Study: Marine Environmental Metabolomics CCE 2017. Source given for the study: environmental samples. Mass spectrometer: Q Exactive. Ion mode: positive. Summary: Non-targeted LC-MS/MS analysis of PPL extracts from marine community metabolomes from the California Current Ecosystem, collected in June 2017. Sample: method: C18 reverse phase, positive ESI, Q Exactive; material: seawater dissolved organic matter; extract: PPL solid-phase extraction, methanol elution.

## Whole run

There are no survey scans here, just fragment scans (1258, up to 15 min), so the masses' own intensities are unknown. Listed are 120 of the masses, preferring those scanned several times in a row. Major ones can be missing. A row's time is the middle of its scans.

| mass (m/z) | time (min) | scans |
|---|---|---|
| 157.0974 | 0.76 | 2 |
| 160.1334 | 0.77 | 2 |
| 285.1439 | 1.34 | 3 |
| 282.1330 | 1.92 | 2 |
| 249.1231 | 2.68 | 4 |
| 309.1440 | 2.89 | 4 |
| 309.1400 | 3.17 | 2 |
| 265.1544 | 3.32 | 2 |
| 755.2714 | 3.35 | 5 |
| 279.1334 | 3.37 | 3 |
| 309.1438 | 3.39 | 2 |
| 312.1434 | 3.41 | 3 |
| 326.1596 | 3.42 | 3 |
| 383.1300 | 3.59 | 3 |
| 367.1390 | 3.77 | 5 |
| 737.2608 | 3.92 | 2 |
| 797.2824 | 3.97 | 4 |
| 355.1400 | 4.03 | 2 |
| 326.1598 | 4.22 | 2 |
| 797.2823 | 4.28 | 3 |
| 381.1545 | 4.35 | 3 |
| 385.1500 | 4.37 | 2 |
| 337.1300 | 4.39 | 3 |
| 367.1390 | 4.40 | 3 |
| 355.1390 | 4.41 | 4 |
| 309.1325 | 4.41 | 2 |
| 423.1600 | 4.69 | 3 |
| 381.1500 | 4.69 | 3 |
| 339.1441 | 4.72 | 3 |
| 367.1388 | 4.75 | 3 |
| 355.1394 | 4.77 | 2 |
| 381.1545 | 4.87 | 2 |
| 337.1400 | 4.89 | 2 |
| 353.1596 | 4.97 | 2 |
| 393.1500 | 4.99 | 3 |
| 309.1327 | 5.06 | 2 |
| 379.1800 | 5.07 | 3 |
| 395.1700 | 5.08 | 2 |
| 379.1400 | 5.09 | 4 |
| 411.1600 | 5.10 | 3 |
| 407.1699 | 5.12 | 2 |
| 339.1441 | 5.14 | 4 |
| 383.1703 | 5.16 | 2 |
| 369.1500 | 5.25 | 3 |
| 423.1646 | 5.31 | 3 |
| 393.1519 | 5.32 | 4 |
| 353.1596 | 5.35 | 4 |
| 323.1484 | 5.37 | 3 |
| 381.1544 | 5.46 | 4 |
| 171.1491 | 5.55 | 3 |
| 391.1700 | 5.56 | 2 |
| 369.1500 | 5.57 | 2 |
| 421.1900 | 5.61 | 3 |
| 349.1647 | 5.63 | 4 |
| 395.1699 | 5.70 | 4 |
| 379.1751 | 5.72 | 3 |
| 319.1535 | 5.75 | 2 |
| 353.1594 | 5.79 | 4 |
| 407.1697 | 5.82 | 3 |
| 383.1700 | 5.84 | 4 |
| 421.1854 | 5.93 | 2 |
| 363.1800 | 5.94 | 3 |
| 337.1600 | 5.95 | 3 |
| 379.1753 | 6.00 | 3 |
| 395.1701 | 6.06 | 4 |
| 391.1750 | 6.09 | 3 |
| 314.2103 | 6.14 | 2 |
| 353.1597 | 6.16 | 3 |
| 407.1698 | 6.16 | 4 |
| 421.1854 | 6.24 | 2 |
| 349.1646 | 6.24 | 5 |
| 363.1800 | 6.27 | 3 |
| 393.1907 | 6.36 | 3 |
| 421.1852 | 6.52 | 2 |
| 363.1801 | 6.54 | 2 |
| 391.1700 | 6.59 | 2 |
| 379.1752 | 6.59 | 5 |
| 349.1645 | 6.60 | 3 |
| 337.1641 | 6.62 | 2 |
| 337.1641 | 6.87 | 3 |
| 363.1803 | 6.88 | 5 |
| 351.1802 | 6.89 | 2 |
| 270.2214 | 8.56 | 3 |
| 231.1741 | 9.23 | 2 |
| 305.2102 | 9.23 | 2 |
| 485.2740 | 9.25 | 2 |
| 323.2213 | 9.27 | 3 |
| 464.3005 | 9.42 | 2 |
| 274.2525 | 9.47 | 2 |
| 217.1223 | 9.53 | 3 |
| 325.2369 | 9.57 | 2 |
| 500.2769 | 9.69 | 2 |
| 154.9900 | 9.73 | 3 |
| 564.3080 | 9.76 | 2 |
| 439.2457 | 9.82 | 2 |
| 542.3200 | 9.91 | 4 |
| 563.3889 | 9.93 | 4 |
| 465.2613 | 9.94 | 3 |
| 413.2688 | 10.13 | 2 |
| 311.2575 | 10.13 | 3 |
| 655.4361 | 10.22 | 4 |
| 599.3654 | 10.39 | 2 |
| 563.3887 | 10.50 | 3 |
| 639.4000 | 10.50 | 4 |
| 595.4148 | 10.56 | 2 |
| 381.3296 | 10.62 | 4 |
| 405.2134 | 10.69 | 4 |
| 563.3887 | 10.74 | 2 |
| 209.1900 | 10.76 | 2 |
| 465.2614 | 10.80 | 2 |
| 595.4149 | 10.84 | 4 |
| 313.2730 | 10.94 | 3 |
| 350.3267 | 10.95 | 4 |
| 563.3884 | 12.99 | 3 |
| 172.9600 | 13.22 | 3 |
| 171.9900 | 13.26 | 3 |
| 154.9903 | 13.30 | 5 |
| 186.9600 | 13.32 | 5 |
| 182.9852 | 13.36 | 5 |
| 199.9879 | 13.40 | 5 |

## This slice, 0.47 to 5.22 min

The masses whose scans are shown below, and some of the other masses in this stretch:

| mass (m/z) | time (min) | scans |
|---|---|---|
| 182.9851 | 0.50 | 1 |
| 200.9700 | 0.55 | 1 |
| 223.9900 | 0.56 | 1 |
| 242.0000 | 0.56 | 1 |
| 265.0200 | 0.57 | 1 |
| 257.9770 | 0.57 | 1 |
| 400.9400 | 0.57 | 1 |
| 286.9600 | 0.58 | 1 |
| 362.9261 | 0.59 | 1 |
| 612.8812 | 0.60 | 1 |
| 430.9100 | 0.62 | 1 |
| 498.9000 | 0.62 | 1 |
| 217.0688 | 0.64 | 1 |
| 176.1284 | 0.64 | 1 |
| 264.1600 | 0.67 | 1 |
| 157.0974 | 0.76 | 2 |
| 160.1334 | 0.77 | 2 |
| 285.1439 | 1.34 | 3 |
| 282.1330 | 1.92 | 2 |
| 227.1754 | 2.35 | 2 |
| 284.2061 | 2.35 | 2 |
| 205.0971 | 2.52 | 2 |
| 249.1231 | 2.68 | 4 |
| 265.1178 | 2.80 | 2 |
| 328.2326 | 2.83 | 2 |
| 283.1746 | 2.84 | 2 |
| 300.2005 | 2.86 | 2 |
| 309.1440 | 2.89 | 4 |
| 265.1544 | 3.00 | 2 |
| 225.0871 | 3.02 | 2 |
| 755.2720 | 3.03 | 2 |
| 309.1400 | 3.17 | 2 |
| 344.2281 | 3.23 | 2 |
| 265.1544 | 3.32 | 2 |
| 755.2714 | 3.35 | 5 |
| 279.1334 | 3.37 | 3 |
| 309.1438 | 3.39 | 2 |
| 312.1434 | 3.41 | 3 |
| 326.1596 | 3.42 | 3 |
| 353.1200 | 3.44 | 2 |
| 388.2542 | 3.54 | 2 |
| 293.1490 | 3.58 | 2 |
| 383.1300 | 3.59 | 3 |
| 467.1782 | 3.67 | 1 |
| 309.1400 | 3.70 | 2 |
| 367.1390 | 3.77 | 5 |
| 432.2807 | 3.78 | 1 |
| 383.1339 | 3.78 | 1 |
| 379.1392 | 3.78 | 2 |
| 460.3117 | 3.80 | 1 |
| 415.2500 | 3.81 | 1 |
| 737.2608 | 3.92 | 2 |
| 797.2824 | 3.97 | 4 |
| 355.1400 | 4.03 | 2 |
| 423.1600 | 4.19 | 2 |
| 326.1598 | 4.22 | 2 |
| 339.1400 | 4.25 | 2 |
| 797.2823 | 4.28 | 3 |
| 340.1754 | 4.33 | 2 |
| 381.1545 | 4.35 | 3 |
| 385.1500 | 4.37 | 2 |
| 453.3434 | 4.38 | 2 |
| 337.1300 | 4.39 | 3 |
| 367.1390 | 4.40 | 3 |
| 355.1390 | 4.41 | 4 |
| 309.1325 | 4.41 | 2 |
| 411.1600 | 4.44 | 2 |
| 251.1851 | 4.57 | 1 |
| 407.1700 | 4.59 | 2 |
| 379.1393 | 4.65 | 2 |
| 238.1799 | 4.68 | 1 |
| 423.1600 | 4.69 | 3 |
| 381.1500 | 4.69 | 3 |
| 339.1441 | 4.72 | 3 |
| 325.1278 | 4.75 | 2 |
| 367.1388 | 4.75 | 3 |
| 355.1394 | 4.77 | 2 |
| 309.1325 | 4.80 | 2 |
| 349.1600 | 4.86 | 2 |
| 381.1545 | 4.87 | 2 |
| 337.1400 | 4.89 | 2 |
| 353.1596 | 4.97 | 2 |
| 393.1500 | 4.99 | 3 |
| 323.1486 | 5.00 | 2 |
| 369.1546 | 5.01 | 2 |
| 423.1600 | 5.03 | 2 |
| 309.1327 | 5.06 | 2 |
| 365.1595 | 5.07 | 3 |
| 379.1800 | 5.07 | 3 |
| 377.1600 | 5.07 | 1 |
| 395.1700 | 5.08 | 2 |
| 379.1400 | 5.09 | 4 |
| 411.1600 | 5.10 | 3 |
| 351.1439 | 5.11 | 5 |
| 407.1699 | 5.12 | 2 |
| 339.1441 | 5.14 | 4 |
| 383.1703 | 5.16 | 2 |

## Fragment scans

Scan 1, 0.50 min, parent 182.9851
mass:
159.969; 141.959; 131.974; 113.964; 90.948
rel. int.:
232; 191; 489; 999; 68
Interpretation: Reads as inorganic or metal-containing ion. (p = 0.80)

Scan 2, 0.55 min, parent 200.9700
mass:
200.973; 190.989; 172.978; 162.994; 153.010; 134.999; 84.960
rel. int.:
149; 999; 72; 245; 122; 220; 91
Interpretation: Reads as inorganic or metal-containing ion. This scan alone may not settle the call. (p = 0.78)

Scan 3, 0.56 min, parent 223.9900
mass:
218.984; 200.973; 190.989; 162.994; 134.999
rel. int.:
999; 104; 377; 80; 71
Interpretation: Reads as metal adduct ion. (p = 0.58)

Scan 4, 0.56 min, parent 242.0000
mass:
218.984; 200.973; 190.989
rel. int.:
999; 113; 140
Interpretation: Reads as inorganic or metal-containing ion. (p = 0.80)

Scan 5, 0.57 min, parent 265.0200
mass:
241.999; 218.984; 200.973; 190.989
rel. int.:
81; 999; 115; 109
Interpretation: Reads as inorganic or metal-containing ion. (p = 0.80)

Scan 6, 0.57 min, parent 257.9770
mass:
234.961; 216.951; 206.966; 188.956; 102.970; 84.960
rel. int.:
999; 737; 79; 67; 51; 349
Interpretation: Reads as inorganic or metal-containing ion. (p = 0.80)

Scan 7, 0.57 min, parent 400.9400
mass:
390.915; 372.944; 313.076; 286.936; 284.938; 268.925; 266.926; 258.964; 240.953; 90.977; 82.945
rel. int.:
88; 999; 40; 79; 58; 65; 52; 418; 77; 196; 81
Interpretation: Reads as inorganic or metal-containing ion. (p = 0.80)

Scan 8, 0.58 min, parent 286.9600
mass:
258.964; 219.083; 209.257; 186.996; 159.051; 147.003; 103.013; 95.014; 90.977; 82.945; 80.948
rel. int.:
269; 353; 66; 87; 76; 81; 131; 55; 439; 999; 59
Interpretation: Reads as inorganic or metal-containing ion. (p = 0.80)

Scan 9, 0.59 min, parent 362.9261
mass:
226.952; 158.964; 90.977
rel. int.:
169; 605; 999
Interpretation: Reads as salt cluster ion. (p = 0.94)

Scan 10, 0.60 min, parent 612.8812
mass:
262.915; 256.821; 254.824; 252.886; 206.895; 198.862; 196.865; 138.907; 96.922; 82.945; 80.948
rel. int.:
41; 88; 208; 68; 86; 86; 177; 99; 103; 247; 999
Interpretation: Reads as inorganic or metal-containing ion. (p = 0.80)

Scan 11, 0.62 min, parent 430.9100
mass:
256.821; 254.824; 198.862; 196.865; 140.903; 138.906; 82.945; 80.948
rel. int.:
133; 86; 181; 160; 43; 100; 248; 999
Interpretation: Reads as salt cluster ion. (p = 0.80)

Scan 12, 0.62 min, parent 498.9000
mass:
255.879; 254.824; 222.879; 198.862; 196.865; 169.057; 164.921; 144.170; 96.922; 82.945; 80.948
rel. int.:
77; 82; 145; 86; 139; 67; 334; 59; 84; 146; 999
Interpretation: Reads as salt cluster ion. (p = 0.80)

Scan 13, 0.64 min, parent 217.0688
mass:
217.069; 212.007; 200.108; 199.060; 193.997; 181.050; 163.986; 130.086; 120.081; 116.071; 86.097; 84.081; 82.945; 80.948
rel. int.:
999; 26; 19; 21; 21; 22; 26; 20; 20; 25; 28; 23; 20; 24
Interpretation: Reads as inorganic or metal-containing ion. This scan alone may not settle the call. (p = 0.78)

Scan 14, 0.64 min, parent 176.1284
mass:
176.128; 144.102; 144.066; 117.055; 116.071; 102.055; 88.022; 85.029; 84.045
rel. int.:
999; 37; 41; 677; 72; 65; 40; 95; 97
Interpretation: C8H18NO3+; most likely C8H18NO3 as [M]+. No structure assigned. (p = 0.71).
Ranked candidates for C8H18NO3 [M]+:
- [(2R)-2-hydroxy-4-methoxy-4-oxobutyl]-trimethylazanium, COC(=O)CC(O)C[N+](C)(C)C (47%)
- something else (53%)
Peak assignments:
- 176.128 C8H18NO3+ (precursor)
- 144.102 C7H14NO2+ (CH4O lost)
- 117.055 C5H9O3+ (C3H9N lost)
- 116.071 C5H10NO2+ (C3H8O lost)
- 102.055 C4H8NO2+ (C4H10O lost)
- 85.029 C4H5O2+
- 84.045 C4H6NO+

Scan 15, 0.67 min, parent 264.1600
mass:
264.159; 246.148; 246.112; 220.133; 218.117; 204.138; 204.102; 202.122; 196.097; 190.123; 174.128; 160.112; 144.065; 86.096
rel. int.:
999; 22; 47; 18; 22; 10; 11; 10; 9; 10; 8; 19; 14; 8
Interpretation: Ion formula C15H22NO3+; adduct and structure open. (p = 0.95).
Peak assignments:
- 264.159 C15H22NO3+ (precursor)
- 246.148 C15H20NO2+ (H2O lost)
- 220.133 C13H18NO2+ (C2H4O lost)
- 218.117 C13H16NO2+ (C2H6O lost)
- 204.138 C13H18NO+ (C2H4O2 lost)
- 204.102 C12H14NO2+ (C3H8O lost)
- 202.122 C13H16NO+ (C2H6O2 lost)
- 196.097 C10H14NO3+ (C5H8 lost)
- 190.123 C12H16NO+ (C3H6O2 lost)
- 174.128 C12H16N+ (C3H6O3 lost)
- 160.112 C11H14N+
- 144.065 C6H10NO3+
- 86.096 C5H12N+

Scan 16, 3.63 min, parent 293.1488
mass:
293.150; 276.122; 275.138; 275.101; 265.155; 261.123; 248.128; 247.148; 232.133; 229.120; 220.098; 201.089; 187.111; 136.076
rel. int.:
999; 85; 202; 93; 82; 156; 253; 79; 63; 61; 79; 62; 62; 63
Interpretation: C15H21N2O4+; most likely C15H20N2O4 as [M+H]+. No structure assigned. (p = 0.73).
Ranked candidates for C15H20N2O4 [M+H]+:
- Bripiodionen, CC(C)C1OC(=C2C(=O)C(CC(N)=O)N=C2O)C=CC1C (6%)
- Epiderstatin, CC1CC(C)C(O)=NC1=CC(=O)CC1CC(=O)N=C(O)C1 (5%)
- something else (89%)
Peak assignments:
- 293.150 C15H21N2O4+ (precursor)
- 276.122 C15H18NO4+ (NH3 lost)
- 265.155 C14H21N2O3+ (CO lost)
- 261.123 C14H17N2O3+ (CH4O lost)
- 248.128 C14H18NO3+ (CH3NO lost)
- 232.133 C14H18NO2+ (CH3NO2 lost)
- 220.098 C12H14NO3+ (C3H7NO lost)
- 187.111 C13H15O+
- 136.076 C8H10NO+

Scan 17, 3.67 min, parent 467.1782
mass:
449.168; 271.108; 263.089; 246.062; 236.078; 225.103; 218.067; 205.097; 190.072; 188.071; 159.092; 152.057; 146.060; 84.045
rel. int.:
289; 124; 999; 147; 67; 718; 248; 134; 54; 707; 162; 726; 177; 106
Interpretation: C21H23N8O5+; most likely C21H22N8O5 as [M+H]+. No structure assigned. (p = 0.83). Class: Carboxylic acids and derivatives.
Peak assignments:
- 449.168 C21H21N8O4+ (H2O lost)
- 271.108 C15H15N2O3+
- 263.089 C10H11N6O3+
- 246.062 C10H8N5O3+
- 236.078 C9H10N5O3+
- 225.103 C14H13N2O+
- 218.067 C9H8N5O2+
- 205.097 C11H13N2O2+
- 188.071 C11H10NO2+
- 159.092 C10H11N2+
- 152.057 C5H6N5O+
- 146.060 C9H8NO+
- 84.045 C4H6NO+

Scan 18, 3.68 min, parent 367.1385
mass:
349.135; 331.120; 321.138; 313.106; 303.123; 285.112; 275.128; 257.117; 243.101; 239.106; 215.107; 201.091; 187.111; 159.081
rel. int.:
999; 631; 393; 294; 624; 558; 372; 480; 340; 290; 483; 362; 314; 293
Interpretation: Precursor loses 3 H2O to 313.106, CH2O2 + H2O to 303.123. No confident formula. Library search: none.

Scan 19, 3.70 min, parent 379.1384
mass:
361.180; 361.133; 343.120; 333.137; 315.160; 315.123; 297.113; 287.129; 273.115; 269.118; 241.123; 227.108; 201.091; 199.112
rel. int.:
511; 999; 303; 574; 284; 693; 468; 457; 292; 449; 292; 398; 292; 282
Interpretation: Precursor loses CH2O2 + H2O to 315.123. No confident formula. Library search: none.

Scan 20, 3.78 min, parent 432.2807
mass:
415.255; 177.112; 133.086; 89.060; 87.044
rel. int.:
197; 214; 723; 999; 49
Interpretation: Likely Nonaethylene glycol, OCCOCCOCCOCCOCCOCCOCCOCCOCCO (C18H38O10, [M+NH4]+). (p = 0.88).
Ranked candidates for C18H38O10 [M+NH4]+:
- Nonaethylene glycol, OCCOCCOCCOCCOCCOCCOCCOCCOCCO (88%)
- something else (12%)
Peak assignments:
- 415.255 C18H39O10+ (NH3 lost)
- 177.112 C8H17O4+ (*CCOCCOCCOCCO)
- 133.086 C6H13O3+ (*CCOCCOCCO)
- 89.060 C4H9O2+ (*CCOCCO)
- 87.044 C4H7O2+

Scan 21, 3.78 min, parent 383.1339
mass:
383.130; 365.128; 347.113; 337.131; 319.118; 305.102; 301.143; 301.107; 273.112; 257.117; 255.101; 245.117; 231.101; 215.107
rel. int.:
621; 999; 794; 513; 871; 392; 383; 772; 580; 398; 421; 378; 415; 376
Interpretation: Precursor loses 2 H2O to 347.113, CH2O2 + H2O to 319.118. No confident formula. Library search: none.

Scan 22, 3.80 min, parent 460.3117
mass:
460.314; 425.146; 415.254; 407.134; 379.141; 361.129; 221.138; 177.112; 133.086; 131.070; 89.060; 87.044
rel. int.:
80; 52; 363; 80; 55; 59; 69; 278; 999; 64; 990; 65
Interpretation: Tentatively PEG-10EO, CCOCCOCCOCCOCCOCCOCCOCCOCCOCCO (C20H42O10, [M+NH4]+). (p = 0.52). Class: Organooxygen compounds.
Ranked candidates for C20H42O10 [M+NH4]+:
- PEG-10EO, CCOCCOCCOCCOCCOCCOCCOCCOCCOCCO (52%)
- something else (48%)
Peak assignments:
- 460.314 C20H46NO10+ (precursor)
- 415.254 C18H39O10+ (C2H7N lost)
- 221.138 C10H21O5+
- 177.112 C8H17O4+
- 133.086 C6H13O3+
- 131.070 C6H11O3+
- 89.060 C4H9O2+
- 87.044 C4H7O2+

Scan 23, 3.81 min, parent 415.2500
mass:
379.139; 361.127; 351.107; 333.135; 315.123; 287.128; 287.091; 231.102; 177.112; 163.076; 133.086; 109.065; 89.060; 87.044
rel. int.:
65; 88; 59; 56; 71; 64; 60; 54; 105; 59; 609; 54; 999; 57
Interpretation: Low-mass fragments fit 133.086 C6H13O3+, 109.065 C7H9O+, 89.060 C4H9O2+, 87.044 C4H7O2+. Often a marker: 133.086 (polyethylene glycol unit), 89.060 (polyethylene glycol unit); isomers are possible. No confident formula. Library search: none.

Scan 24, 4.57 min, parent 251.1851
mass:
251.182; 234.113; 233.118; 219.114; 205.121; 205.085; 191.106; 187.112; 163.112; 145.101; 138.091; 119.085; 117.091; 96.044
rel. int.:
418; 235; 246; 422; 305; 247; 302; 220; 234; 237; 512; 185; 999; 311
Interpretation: C12H27O5+; most likely C12H26O5 as [M+H]+. No structure assigned. Some main peaks are unassigned, so the spectrum may be mixed.

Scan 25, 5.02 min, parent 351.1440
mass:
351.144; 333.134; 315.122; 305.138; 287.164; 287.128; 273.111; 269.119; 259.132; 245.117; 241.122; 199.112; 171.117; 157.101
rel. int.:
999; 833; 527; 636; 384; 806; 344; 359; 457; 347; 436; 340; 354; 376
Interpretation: Ion formula C18H23O7+; adduct and structure open. (p = 1.00).
Peak assignments:
- 351.144 C18H23O7+ (precursor)
- 333.134 C18H21O6+ (H2O lost)
- 315.122 C18H19O5+ (2 H2O lost)
- 305.138 C17H21O5+ (CH2O2 lost)
- 287.128 C17H19O4+ (CH2O2 + H2O lost)
- 273.111 C16H17O4+ (C2H6O3 lost)
- 259.132 C16H19O3+ (C2H4O4 lost)
- 245.117 C15H17O3+
- 241.122 C16H17O2+
- 199.112 C14H15O+
- 171.117 C13H15+

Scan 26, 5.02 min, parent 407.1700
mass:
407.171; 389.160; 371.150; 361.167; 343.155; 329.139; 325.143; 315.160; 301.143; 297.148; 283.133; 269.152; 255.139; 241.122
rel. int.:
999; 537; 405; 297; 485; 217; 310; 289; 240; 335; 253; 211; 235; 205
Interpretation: C21H27O8+; most likely C21H26O8 as [M+H]+. No structure assigned. (p = 0.85).
Peak assignments:
- 407.171 C21H27O8+ (precursor)
- 389.160 C21H25O7+ (H2O lost)
- 371.150 C21H23O6+ (2 H2O lost)
- 343.155 C20H23O5+ (CH2O2 + H2O lost)
- 329.139 C19H21O5+ (C2H6O3 lost)
- 325.143 C20H21O4+
- 315.160 C19H23O4+ (C2H4O4 lost)
- 301.143 C18H21O4+
- 297.148 C19H21O3+
- 283.133 C18H19O3+
- 255.139 C17H19O2+
- 241.122 C16H17O2+

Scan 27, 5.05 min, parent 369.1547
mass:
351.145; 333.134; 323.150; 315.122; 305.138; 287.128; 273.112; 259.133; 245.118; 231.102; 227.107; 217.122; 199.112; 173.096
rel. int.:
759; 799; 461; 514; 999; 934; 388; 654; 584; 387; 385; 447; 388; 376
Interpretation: C18H25O8+; most likely C18H24O8 as [M+H]+. No structure assigned. (p = 0.97).
Peak assignments:
- 351.145 C18H23O7+ (H2O lost)
- 333.134 C18H21O6+ (2 H2O lost)
- 323.150 C17H23O6+ (CH2O2 lost)
- 315.122 C18H19O5+ (3 H2O lost)
- 305.138 C17H21O5+ (CH2O2 + H2O lost)
- 287.128 C17H19O4+
- 273.112 C16H17O4+
- 259.133 C16H19O3+
- 245.118 C15H17O3+
- 231.102 C14H15O3+
- 227.107 C15H15O2+
- 217.122 C14H17O2+
- 199.112 C14H15O+
- 173.096 C12H13O+

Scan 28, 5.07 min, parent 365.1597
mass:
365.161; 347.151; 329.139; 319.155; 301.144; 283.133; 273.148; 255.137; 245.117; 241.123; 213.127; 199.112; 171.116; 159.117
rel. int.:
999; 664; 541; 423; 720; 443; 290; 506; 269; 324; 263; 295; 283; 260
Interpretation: C19H25O7+; most likely C19H24O7 as [M+H]+. No structure assigned. (p = 0.96).
Peak assignments:
- 365.161 C19H25O7+ (precursor)
- 329.139 C19H21O5+ (2 H2O lost)
- 319.155 C18H23O5+ (CH2O2 lost)
- 301.144 C18H21O4+ (CH2O2 + H2O lost)
- 283.133 C18H19O3+
- 255.137 C17H19O2+
- 245.117 C15H17O3+
- 241.123 C16H17O2+
- 213.127 C15H17O+
- 199.112 C14H15O+
- 171.116 C13H15+
- 159.117 C12H15+

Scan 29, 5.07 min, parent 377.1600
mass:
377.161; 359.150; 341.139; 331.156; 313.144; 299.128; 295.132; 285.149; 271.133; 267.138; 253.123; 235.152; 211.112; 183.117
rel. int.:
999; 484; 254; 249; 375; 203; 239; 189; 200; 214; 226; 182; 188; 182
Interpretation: Ion formula C20H25O7+; adduct and structure open. (p = 1.00).
Peak assignments:
- 377.161 C20H25O7+ (precursor)
- 359.150 C20H23O6+ (H2O lost)
- 341.139 C20H21O5+ (2 H2O lost)
- 313.144 C19H21O4+ (CH2O2 + H2O lost)
- 299.128 C18H19O4+ (C2H6O3 lost)
- 295.132 C19H19O3+
- 285.149 C18H21O3+ (C2H4O4 lost)
- 271.133 C17H19O3+
- 267.138 C18H19O2+
- 253.123 C17H17O2+
- 211.112 C15H15O+
- 183.117 C14H15+

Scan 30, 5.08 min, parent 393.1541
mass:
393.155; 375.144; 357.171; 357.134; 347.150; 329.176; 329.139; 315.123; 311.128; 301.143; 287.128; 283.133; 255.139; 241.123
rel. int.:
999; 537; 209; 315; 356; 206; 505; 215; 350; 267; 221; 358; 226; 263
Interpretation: Ion formula C20H25O8+; adduct and structure open. (p = 1.00).
Peak assignments:
- 393.155 C20H25O8+ (precursor)
- 375.144 C20H23O7+ (H2O lost)
- 357.134 C20H21O6+ (2 H2O lost)
- 347.150 C19H23O6+ (CH2O2 lost)
- 329.139 C19H21O5+ (CH2O2 + H2O lost)
- 315.123 C18H19O5+ (C2H6O3 lost)
- 311.128 C19H19O4+
- 301.143 C18H21O4+ (C2H4O4 lost)
- 287.128 C17H19O4+
- 283.133 C18H19O3+
- 255.139 C17H19O2+
- 241.123 C16H17O2+

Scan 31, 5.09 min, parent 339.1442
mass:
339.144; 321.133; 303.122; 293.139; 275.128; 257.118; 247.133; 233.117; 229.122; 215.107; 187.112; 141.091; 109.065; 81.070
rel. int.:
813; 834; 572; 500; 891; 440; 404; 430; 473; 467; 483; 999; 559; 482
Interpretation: C17H23O7+; most likely C17H22O7 as [M+H]+. No structure assigned. (p = 0.93).
Peak assignments:
- 339.144 C17H23O7+ (precursor)
- 321.133 C17H21O6+ (H2O lost)
- 303.122 C17H19O5+ (2 H2O lost)
- 293.139 C16H21O5+ (CH2O2 lost)
- 275.128 C16H19O4+ (CH2O2 + H2O lost)
- 257.118 C16H17O3+
- 247.133 C15H19O3+ (C2H4O4 lost)
- 233.117 C14H17O3+
- 229.122 C15H17O2+
- 215.107 C14H15O2+
- 187.112 C13H15O+
- 141.091 C8H13O2+
- 109.065 C7H9O+
- 81.070 C6H9+

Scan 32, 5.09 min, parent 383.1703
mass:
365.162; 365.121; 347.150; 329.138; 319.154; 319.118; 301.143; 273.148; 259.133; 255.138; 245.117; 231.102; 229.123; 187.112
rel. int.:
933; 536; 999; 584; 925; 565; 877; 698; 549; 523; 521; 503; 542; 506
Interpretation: C19H27O8+; most likely C19H26O8 as [M+H]+. No structure assigned. (p = 0.93).
Peak assignments:
- 347.150 C19H23O6+ (2 H2O lost)
- 329.138 C19H21O5+ (3 H2O lost)
- 319.154 C18H23O5+ (CH2O2 + H2O lost)
- 319.118 C17H19O6+
- 301.143 C18H21O4+
- 273.148 C17H21O3+
- 259.133 C16H19O3+
- 255.138 C17H19O2+
- 245.117 C15H17O3+
- 231.102 C14H15O3+
- 229.123 C15H17O2+
- 187.112 C13H15O+

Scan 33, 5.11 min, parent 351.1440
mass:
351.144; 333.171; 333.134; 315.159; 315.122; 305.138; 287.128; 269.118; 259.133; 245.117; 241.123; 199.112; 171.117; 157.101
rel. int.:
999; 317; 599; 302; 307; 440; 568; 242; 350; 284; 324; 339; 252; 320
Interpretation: Ion formula C18H23O7+; adduct and structure open. (p = 1.00).
Peak assignments:
- 351.144 C18H23O7+ (precursor)
- 333.134 C18H21O6+ (H2O lost)
- 315.122 C18H19O5+ (2 H2O lost)
- 305.138 C17H21O5+ (CH2O2 lost)
- 287.128 C17H19O4+ (CH2O2 + H2O lost)
- 269.118 C17H17O3+
- 259.133 C16H19O3+ (C2H4O4 lost)
- 245.117 C15H17O3+
- 241.123 C16H17O2+
- 199.112 C14H15O+
- 171.117 C13H15+

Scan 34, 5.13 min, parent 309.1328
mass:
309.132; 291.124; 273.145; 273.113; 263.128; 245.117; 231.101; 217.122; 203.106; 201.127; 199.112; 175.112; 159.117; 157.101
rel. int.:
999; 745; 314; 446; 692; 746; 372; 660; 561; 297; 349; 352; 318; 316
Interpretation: Ion formula C16H21O6+; adduct and structure open. (p = 1.00).
Peak assignments:
- 309.132 C16H21O6+ (precursor)
- 291.124 C16H19O5+ (H2O lost)
- 273.113 C16H17O4+ (2 H2O lost)
- 263.128 C15H19O4+ (CH2O2 lost)
- 245.117 C15H17O3+ (CH2O2 + H2O lost)
- 231.101 C14H15O3+ (C2H6O3 lost)
- 217.122 C14H17O2+ (C2H4O4 lost)
- 203.106 C13H15O2+
- 201.127 C14H17O+
- 199.112 C14H15O+
- 175.112 C12H15O+
- 159.117 C12H15+

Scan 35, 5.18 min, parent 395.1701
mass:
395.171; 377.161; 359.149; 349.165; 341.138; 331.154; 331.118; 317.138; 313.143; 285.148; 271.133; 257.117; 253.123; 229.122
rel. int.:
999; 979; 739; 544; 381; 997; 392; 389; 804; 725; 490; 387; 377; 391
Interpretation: C20H27O8+; most likely C20H26O8 as [M+H]+. No structure assigned. (p = 0.95). Class: Prenol lipids.
Peak assignments:
- 395.171 C20H27O8+ (precursor)
- 359.149 C20H23O6+ (2 H2O lost)
- 349.165 C19H25O6+ (CH2O2 lost)
- 341.138 C20H21O5+ (3 H2O lost)
- 331.154 C19H23O5+ (CH2O2 + H2O lost)
- 331.118 C18H19O6+
- 317.138 C18H21O5+ (C2H6O3 lost)
- 313.143 C19H21O4+
- 285.148 C18H21O3+
- 271.133 C17H19O3+
- 257.117 C16H17O3+
- 253.123 C17H17O2+
- 229.122 C15H17O2+

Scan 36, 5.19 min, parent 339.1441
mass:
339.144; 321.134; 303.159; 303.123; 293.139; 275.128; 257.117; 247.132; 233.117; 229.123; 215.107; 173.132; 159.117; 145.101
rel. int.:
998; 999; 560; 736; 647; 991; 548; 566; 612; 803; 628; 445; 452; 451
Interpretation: C17H23O7+; most likely C17H22O7 as [M+H]+. No structure assigned. (p = 0.96).
Peak assignments:
- 339.144 C17H23O7+ (precursor)
- 321.134 C17H21O6+ (H2O lost)
- 303.123 C17H19O5+ (2 H2O lost)
- 293.139 C16H21O5+ (CH2O2 lost)
- 275.128 C16H19O4+ (CH2O2 + H2O lost)
- 257.117 C16H17O3+
- 247.132 C15H19O3+ (C2H4O4 lost)
- 233.117 C14H17O3+
- 229.123 C15H17O2+
- 215.107 C14H15O2+
- 173.132 C13H17+
- 159.117 C12H15+

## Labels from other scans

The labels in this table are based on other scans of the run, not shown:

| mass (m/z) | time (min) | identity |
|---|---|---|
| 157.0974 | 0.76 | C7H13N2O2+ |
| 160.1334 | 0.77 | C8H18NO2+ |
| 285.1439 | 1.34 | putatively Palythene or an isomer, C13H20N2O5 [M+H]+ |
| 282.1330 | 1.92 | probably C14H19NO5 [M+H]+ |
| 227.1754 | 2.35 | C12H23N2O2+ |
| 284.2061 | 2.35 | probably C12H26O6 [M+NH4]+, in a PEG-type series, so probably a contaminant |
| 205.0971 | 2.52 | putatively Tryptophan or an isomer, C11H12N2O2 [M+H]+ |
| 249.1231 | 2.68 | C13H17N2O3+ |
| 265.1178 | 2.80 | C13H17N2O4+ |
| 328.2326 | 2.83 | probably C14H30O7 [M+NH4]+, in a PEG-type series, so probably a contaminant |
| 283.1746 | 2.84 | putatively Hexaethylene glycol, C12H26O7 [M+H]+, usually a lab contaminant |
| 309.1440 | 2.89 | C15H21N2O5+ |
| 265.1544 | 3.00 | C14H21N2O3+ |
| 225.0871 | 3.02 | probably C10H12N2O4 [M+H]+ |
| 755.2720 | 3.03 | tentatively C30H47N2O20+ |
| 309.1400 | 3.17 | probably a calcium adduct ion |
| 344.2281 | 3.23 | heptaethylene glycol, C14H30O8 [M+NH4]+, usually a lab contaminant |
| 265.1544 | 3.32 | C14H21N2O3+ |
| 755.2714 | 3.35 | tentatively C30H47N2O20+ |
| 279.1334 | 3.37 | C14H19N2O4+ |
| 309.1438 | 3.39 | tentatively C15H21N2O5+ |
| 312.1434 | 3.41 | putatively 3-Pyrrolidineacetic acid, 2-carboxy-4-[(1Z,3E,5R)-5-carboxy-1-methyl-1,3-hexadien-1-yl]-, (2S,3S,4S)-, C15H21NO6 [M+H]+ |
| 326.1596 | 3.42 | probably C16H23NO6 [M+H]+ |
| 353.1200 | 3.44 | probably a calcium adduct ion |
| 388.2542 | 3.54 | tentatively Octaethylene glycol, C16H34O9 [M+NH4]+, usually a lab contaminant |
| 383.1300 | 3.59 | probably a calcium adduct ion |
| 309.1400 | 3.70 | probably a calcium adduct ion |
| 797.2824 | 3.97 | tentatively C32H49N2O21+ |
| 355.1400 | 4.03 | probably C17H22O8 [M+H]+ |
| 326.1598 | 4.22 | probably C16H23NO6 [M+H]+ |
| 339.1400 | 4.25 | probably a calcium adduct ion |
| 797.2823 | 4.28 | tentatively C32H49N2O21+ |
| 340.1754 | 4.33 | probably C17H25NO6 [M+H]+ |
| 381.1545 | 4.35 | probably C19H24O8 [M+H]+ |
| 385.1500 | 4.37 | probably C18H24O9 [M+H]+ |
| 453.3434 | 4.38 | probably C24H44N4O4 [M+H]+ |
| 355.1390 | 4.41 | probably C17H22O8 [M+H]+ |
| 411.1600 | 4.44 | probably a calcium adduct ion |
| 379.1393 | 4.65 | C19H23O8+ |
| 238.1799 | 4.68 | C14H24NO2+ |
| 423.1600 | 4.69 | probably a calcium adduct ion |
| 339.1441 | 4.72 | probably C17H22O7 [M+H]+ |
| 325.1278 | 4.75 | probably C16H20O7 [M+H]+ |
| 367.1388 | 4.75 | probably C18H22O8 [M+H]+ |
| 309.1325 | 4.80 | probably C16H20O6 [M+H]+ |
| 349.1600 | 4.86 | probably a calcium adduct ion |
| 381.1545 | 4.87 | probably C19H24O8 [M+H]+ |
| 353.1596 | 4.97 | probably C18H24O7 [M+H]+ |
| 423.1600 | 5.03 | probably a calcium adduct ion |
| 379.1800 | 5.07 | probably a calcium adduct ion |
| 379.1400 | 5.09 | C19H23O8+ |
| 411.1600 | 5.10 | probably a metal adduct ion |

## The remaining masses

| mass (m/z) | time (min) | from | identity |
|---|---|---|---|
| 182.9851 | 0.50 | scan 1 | probably an inorganic or metal-containing ion |
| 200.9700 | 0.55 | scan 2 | probably an inorganic or metal-containing ion |
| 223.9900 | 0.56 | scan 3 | probably a metal adduct ion |
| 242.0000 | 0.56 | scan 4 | probably an inorganic or metal-containing ion |
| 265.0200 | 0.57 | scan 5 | probably an inorganic or metal-containing ion |
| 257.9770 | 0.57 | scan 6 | probably an inorganic or metal-containing ion |
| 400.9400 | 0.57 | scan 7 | probably an inorganic or metal-containing ion |
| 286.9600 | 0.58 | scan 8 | probably an inorganic or metal-containing ion |
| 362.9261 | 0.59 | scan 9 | probably a salt cluster ion |
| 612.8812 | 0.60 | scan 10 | probably an inorganic or metal-containing ion |
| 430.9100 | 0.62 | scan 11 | probably a salt cluster ion |
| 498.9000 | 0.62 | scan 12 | probably a salt cluster ion |
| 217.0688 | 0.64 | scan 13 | probably an inorganic or metal-containing ion |
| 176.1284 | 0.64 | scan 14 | probably C8H18NO3 [M]+ |
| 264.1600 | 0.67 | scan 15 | C15H22NO3+ |
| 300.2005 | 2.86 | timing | probably [M+NH4]+ of the molecule that gives 283.1746 (putatively Hexaethylene glycol), usually a lab contaminant |
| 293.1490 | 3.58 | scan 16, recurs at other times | probably C15H20N2O4 [M+H]+ (perhaps background, or a peak's tail) |
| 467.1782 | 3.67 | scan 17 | probably C21H22N8O5 [M+H]+ |
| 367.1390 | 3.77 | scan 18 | not assigned |
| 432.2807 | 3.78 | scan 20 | likely Nonaethylene glycol, C18H38O10 [M+NH4]+, usually a lab contaminant |
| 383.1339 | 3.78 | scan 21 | not assigned |
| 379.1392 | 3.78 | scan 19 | not assigned |
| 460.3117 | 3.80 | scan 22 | tentatively PEG-10EO, C20H42O10 [M+NH4]+, usually a lab contaminant |
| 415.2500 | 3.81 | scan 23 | not assigned |
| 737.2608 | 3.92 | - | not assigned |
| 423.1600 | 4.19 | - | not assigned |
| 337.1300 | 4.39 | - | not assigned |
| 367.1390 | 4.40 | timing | probably [M+H-H2O]+ of the molecule that gives 385.1500 (C18H24O9) |
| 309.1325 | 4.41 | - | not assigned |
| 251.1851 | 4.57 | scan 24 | probably C12H26O5 [M+H]+ (the spectrum may be mixed) |
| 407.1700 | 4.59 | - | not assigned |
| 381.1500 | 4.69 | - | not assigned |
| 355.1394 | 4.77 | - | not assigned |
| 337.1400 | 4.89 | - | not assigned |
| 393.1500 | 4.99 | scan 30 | C20H25O8+ |
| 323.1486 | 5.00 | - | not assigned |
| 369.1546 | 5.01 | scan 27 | probably C18H24O8 [M+H]+ |
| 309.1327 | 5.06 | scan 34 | C16H21O6+ |
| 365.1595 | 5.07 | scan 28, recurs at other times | probably C19H24O7 [M+H]+ (perhaps background, or a peak's tail) |
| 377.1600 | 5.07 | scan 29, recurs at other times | C20H25O7+ (perhaps background, or a peak's tail) |
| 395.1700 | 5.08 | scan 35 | probably C20H26O8 [M+H]+ |
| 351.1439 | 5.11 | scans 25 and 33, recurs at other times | C18H23O7+ (perhaps background, or a peak's tail) |
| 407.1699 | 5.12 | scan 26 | probably C21H26O8 [M+H]+ |
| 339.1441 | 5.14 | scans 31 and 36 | probably C17H22O7 [M+H]+ |
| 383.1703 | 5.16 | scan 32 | probably C19H26O8 [M+H]+ |

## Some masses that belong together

- At 2.84 min, 2 masses probably come from one molecule, putatively Hexaethylene glycol (C12H26O7), usually a lab contaminant: 283.1746 [M+H]+ and 300.2005 [M+NH4]+.
- At 4.37 min, 2 masses probably come from one molecule, C18H24O9: 385.1500 [M+H]+ and 367.1390 [M+H-H2O]+.